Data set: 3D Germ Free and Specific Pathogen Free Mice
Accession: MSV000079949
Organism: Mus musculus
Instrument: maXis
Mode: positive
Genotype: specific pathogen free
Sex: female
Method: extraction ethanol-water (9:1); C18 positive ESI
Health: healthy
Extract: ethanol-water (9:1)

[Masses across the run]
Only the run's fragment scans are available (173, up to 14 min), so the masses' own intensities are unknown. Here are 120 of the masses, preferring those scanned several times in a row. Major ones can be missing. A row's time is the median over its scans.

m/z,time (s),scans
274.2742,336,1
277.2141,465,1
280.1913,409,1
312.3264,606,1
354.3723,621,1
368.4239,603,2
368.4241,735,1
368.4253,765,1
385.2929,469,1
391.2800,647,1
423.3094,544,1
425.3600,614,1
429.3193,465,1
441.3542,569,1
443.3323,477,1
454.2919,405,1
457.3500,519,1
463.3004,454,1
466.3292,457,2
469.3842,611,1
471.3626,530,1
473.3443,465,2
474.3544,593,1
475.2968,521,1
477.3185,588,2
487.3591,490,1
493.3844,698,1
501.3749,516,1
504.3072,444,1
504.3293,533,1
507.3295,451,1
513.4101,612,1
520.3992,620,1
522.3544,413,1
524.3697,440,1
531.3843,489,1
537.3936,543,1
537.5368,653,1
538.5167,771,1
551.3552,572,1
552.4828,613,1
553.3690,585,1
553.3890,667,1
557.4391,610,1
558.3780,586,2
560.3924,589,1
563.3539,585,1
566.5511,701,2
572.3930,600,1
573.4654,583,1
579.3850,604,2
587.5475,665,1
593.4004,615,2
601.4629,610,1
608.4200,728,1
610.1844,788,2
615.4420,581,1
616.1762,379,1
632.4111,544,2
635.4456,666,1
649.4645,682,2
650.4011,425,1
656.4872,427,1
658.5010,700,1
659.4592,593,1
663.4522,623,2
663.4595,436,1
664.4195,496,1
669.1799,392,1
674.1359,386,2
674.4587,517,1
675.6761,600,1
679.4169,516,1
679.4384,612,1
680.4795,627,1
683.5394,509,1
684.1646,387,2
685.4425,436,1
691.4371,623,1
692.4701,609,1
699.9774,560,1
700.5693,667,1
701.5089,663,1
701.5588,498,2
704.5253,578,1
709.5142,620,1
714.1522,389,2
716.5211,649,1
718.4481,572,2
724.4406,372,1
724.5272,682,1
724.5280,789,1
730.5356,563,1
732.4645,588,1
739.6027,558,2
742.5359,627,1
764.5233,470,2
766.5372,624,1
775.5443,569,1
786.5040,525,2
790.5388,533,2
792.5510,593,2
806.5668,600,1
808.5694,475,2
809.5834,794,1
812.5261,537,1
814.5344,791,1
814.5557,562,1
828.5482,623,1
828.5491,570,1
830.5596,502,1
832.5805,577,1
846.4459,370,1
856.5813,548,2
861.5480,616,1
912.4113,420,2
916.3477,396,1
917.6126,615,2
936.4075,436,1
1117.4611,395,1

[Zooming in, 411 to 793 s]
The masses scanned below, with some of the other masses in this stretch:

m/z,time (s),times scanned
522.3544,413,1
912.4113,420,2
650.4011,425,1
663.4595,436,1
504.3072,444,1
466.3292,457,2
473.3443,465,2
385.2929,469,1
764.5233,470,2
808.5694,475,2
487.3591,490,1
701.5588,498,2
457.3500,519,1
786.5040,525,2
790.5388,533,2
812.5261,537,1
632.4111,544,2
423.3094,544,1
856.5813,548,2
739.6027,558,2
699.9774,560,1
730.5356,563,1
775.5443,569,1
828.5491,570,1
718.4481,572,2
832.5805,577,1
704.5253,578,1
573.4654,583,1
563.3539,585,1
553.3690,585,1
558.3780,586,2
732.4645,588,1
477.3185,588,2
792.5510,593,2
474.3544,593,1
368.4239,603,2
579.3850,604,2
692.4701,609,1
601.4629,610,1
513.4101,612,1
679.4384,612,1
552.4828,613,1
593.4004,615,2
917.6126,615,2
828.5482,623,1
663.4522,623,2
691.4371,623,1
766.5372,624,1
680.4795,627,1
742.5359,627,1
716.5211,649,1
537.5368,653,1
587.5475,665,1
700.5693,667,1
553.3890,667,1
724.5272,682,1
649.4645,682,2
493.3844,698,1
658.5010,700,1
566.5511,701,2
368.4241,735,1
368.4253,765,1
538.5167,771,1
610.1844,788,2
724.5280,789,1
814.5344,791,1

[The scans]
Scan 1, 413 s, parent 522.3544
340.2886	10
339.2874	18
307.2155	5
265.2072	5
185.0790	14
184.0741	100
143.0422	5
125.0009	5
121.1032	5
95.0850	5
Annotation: The ion is C26H53NO7P+. Estimated probability 1.00.
Peaks:
m/z 95.0850 C7H11+
m/z 184.0741 C5H15NO4P+
m/z 339.2874 C21H39O3+

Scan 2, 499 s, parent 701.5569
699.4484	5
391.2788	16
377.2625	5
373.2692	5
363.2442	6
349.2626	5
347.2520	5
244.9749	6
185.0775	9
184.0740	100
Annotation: Level 3: SM 34:2;O2 | C39H77N2O6P | [M+H]+.
Peaks:
m/z 184.0740 C5H15NO4P+

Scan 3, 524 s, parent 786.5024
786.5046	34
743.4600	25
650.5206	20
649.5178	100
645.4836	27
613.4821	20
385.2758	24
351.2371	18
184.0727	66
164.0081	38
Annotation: Tentative composition C43H74NNaO8P+. Estimated probability 0.57.
Peaks:
m/z 164.0081 C2H8NNaO4P+
m/z 649.5178 C41H70NaO4+
m/z 743.4600 C41H69NaO8P+
m/z 786.5046 C43H74NNaO8P+ (precursor)

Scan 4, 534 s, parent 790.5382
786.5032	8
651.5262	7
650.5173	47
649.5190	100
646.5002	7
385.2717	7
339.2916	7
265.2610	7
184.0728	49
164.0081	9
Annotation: The ion is C45H77NO8P+. Estimated probability 0.99.
Peaks:
m/z 184.0728 C5H15NO4P+
m/z 649.5190 C43H69O4+
m/z 650.5173 C42H68NO4+

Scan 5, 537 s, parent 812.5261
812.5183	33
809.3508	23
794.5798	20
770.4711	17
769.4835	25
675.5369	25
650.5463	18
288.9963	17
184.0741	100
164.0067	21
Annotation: The ion is best explained as C47H75NO8P+.
Peaks:
m/z 184.0741 C5H15NO4P+
m/z 675.5369 C45H71O4+
m/z 769.4835 C45H70O8P+
m/z 770.4711 C44H69NO8P+
m/z 812.5183 C47H75NO8P+ (precursor)

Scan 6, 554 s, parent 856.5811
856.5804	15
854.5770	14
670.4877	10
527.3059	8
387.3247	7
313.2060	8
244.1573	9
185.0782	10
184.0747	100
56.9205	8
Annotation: [M+H]+ of PC 42:9, C50H82NO8P (rule-based lipid annotation). Only the total of carbons and double bonds is known.
Peaks:
m/z 184.0747 C12H10NO+
m/z 387.3247 C26H43O2+

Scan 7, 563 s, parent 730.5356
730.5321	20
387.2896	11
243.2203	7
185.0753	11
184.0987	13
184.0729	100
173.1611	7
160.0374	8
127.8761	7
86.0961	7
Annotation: Fragments are those of a phosphatidylcholine. Mass fits PC 32:2, C40H76NO8P, as [M+H]+.
Peaks:
m/z 86.0961 C5H12N+
m/z 160.0374 C2H11NO5P+
m/z 184.0729 C5H15NO4P+
m/z 387.2896 C25H39O3+
m/z 730.5321 C40H77NO8P+ (precursor)

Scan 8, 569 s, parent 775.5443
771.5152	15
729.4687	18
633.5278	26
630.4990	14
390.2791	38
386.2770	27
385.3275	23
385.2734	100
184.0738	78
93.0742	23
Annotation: Tentative composition C45H77NO7P+. The selected precursor is its M+1 isotope peak. Estimated probability 0.55.

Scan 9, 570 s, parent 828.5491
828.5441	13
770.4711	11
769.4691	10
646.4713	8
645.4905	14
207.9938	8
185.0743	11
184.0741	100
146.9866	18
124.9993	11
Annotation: C48H79NO8P+; most likely C48H78NO8P as [M+H]+. No structure assigned. Estimated probability 0.74.
Peaks:
m/z 124.9993 C2H6O4P+
m/z 184.0741 C5H15NO4P+
m/z 770.4711 C44H69NO8P+
m/z 828.5441 C48H79NO8P+ (precursor)

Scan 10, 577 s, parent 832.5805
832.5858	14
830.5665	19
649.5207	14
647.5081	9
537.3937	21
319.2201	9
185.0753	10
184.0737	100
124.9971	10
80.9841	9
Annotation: phosphatidylcholine; PC 40:7; C48H82NO8P; [M+H]+. Sum composition; the individual chains are not resolved.
Peaks:
m/z 184.0737 C5H15NO4P+
m/z 832.5858 C48H83NO8P+ (precursor)

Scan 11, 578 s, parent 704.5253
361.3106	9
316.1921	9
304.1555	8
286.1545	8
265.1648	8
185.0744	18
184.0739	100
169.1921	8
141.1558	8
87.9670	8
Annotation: Tentative composition C38H75NO8P+. Estimated probability 0.87. Likely class: Glycerophospholipids. This scan alone may not settle the call.
Peaks:
m/z 184.0739 C5H15NO4P+
m/z 304.1555 C17H22NO4+
m/z 316.1921 C19H26NO3+
m/z 361.3106 C24H41O2+

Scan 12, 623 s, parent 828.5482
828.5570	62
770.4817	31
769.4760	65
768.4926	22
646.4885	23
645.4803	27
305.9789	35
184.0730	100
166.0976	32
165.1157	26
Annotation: Tentatively the lipid PC 40:9 (C48H78NO8P, [M+H]+). This scan alone may not settle the call. Estimated probability 0.63.
Peaks:
m/z 165.1157 C10H15NO+•
m/z 184.0730 C5H15NO4P+
m/z 768.4926 C45H71NO7P+
m/z 769.4760 C45H70O8P+
m/z 828.5570 C48H79NO8P+ (precursor)

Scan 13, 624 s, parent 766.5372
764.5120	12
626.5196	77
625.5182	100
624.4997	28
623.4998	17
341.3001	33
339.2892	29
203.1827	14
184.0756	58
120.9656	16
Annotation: The ion is C43H77NO8P+. Estimated probability 0.99.
Peaks:
m/z 184.0756 C12H10NO+
m/z 339.2892 C21H39O3+
m/z 625.5182 C41H69O4+

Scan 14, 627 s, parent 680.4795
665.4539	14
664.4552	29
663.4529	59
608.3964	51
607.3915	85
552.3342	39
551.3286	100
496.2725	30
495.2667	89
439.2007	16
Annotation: [M+NH4]+ of C42H63O4P, probably Tris(2,4-di-tert-butylphenyl)phosphate, CC(C)(C)c1ccc(OP(=O)(Oc2ccc(C(C)(C)C)cc2C(C)(C)C)Oc2ccc(C(C)(C)C)cc2C(C)(C)C)c(C(C)(C)C)c1. Estimated probability 0.81.
Peaks:
m/z 439.2007 C26H32O4P+
m/z 495.2667 C30H40O4P+
m/z 551.3286 C34H48O4P+
m/z 607.3915 C38H56O4P+
m/z 608.3964 C38H57O4P+•
m/z 663.4529 C42H64O4P+
m/z 665.4539 C41H64NO4P+•
Structure candidates for C42H63O4P [M+NH4]+, most likely first:
Tris(2,4-di-tert-butylphenyl)phosphate, CC(C)(C)c1ccc(OP(=O)(Oc2ccc(C(C)(C)C)cc2C(C)(C)C)Oc2ccc(C(C)(C)C)cc2C(C)(C)C)c(C(C)(C)C)c1 81%
something else 19%

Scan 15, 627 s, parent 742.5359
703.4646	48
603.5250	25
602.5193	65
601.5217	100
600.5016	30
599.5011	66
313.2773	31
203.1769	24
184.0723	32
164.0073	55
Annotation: The ion is C41H77NO8P+.

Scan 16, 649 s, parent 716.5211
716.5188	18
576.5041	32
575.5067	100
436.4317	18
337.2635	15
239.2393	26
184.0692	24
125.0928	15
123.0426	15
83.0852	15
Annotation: The ion is C39H75NO8P+. Estimated probability 0.92.
Peaks:
m/z 83.0852 C6H11+
m/z 575.5067 C37H67O4+
m/z 716.5188 C39H75NO8P+ (precursor)

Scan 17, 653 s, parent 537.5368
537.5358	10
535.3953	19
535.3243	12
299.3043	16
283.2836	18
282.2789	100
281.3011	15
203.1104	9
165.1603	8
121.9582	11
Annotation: Tentative composition C34H69N2O2+. Estimated probability 0.57.
Peaks:
m/z 282.2789 C18H36NO+
m/z 299.3043 C18H39N2O+
m/z 537.5358 C34H69N2O2+ (precursor)
Structure candidates for C34H68N2O2 [M+H]+, most likely first:
N-[2-(hexadecanoylamino)ethyl]hexadecanamide, CCCCCCCCCCCCCCCC(=O)NCCNC(=O)CCCCCCCCCCCCCCC 36%
something else 64%

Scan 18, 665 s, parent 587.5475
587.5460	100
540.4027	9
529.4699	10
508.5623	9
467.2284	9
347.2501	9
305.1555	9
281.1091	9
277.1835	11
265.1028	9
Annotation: Tentative composition C36H72N2NaO2+. Another ion of the same compound would help confirm this.

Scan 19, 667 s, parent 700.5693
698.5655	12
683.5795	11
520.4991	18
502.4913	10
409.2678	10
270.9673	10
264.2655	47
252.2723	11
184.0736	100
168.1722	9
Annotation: Unassigned.

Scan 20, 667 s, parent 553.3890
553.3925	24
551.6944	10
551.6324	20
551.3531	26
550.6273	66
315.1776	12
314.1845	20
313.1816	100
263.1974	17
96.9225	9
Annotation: Tentative composition C33H54NaO5+. This scan alone may not settle the call.

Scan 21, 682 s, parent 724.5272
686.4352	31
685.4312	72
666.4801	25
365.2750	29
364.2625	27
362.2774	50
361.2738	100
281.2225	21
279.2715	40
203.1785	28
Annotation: The ion is C41H75NO7P+.

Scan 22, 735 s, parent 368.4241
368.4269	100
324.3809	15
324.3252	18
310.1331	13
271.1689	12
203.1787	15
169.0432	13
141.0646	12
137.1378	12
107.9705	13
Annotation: Tentative composition C25H54N+. This scan alone may not settle the call. Some main peaks are unassigned, so the spectrum may be mixed.

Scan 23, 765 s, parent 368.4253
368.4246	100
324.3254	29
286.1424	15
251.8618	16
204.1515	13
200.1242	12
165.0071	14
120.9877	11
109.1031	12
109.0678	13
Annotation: Tentative composition C25H54N+. Some main peaks are unassigned, so the spectrum may be mixed.

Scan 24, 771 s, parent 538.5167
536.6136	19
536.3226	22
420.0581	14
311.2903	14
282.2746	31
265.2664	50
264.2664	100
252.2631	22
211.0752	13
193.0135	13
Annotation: Tentative composition C34H68NO3+. Some main peaks are unassigned, so the spectrum may be mixed.

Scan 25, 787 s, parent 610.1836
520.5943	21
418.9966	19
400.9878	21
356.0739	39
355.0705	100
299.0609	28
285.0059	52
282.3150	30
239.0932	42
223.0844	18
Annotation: Reads as siloxane background ion. This scan alone may not settle the call. Estimated probability 0.93.

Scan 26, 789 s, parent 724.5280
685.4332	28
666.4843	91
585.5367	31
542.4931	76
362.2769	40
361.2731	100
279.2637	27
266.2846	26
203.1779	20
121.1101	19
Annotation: Tentative composition C41H75NO7P+.

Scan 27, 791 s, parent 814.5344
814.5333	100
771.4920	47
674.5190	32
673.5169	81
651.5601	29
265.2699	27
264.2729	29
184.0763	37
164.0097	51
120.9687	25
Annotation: Tentative composition C45H78NNaO8P+. Estimated probability 0.57.
Peaks:
m/z 120.9687 C2H2O4P+
m/z 184.0763 C12H10NO+
m/z 771.4920 C43H73NaO8P+

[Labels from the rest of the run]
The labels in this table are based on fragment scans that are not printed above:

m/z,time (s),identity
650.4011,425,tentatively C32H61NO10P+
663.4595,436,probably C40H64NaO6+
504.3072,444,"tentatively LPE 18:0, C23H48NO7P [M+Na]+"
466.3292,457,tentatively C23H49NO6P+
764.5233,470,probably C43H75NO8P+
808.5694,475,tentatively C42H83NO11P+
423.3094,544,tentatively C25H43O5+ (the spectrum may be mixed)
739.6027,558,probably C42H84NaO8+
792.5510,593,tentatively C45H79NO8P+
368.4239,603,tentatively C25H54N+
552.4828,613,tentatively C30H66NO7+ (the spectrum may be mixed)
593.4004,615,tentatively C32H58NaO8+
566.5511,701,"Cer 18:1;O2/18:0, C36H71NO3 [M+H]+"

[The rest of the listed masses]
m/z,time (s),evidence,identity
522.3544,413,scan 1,C26H53NO7P+
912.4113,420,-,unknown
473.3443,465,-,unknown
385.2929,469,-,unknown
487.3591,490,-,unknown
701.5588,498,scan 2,"SM 34:2;O2, C39H77N2O6P [M+H]+"
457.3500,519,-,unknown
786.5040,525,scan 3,tentatively C43H74NNaO8P+
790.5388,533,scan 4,C45H77NO8P+
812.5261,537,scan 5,C47H75NO8P+
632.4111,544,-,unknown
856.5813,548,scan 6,"PC 42:9, C50H82NO8P [M+H]+"
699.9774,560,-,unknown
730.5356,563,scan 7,"PC 32:2, C40H76NO8P [M+H]+"
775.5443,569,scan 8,perhaps an isotope peak of C45H77NO7P+
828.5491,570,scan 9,probably C48H78NO8P [M+H]+
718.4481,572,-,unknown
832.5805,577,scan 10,"PC 40:7, C48H82NO8P [M+H]+"
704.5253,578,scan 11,tentatively C38H75NO8P+
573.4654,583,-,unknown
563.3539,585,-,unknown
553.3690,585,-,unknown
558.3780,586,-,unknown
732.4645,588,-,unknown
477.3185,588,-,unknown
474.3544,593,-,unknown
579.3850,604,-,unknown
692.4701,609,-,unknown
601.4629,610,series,"probably a PEG-type polymer or detergent, in a series 44.026 Da apart in neutral mass"
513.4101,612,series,"probably a PEG-type polymer or detergent, in a series 44.026 Da apart in neutral mass"
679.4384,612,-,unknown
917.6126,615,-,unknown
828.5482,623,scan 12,"tentatively PC 40:9, C48H78NO8P [M+H]+"
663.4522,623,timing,"probably [M+H]+ of the molecule that gives 680.4795 (likely Tris(2,4-di-tert-butylphenyl)phosphate), usually a lab contaminant"
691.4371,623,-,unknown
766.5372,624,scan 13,C43H77NO8P+
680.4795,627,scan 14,"likely Tris(2,4-di-tert-butylphenyl)phosphate, C42H63O4P [M+NH4]+, usually a lab contaminant"
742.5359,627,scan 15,probably C41H77NO8P+
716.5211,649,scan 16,C39H75NO8P+
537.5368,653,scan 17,tentatively C34H69N2O2+
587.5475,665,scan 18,tentatively C36H72N2NaO2+
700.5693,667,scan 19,unknown
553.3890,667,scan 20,tentatively C33H54NaO5+
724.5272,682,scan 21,probably C41H75NO7P+
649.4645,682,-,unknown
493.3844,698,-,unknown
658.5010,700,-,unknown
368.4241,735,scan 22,tentatively C25H54N+ (the spectrum may be mixed)
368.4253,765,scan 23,tentatively C25H54N+ (the spectrum may be mixed)
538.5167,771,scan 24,tentatively C34H68NO3+ (the spectrum may be mixed)
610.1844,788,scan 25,probably a siloxane background ion
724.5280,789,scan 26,tentatively C41H75NO7P+
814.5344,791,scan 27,tentatively C45H78NNaO8P+

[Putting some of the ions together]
- At 627 s, 2 masses probably come from one molecule, likely Tris(2,4-di-tert-butylphenyl)phosphate (C42H63O4P), usually a lab contaminant: 680.4795 [M+NH4]+ and 663.4522 [M+H]+.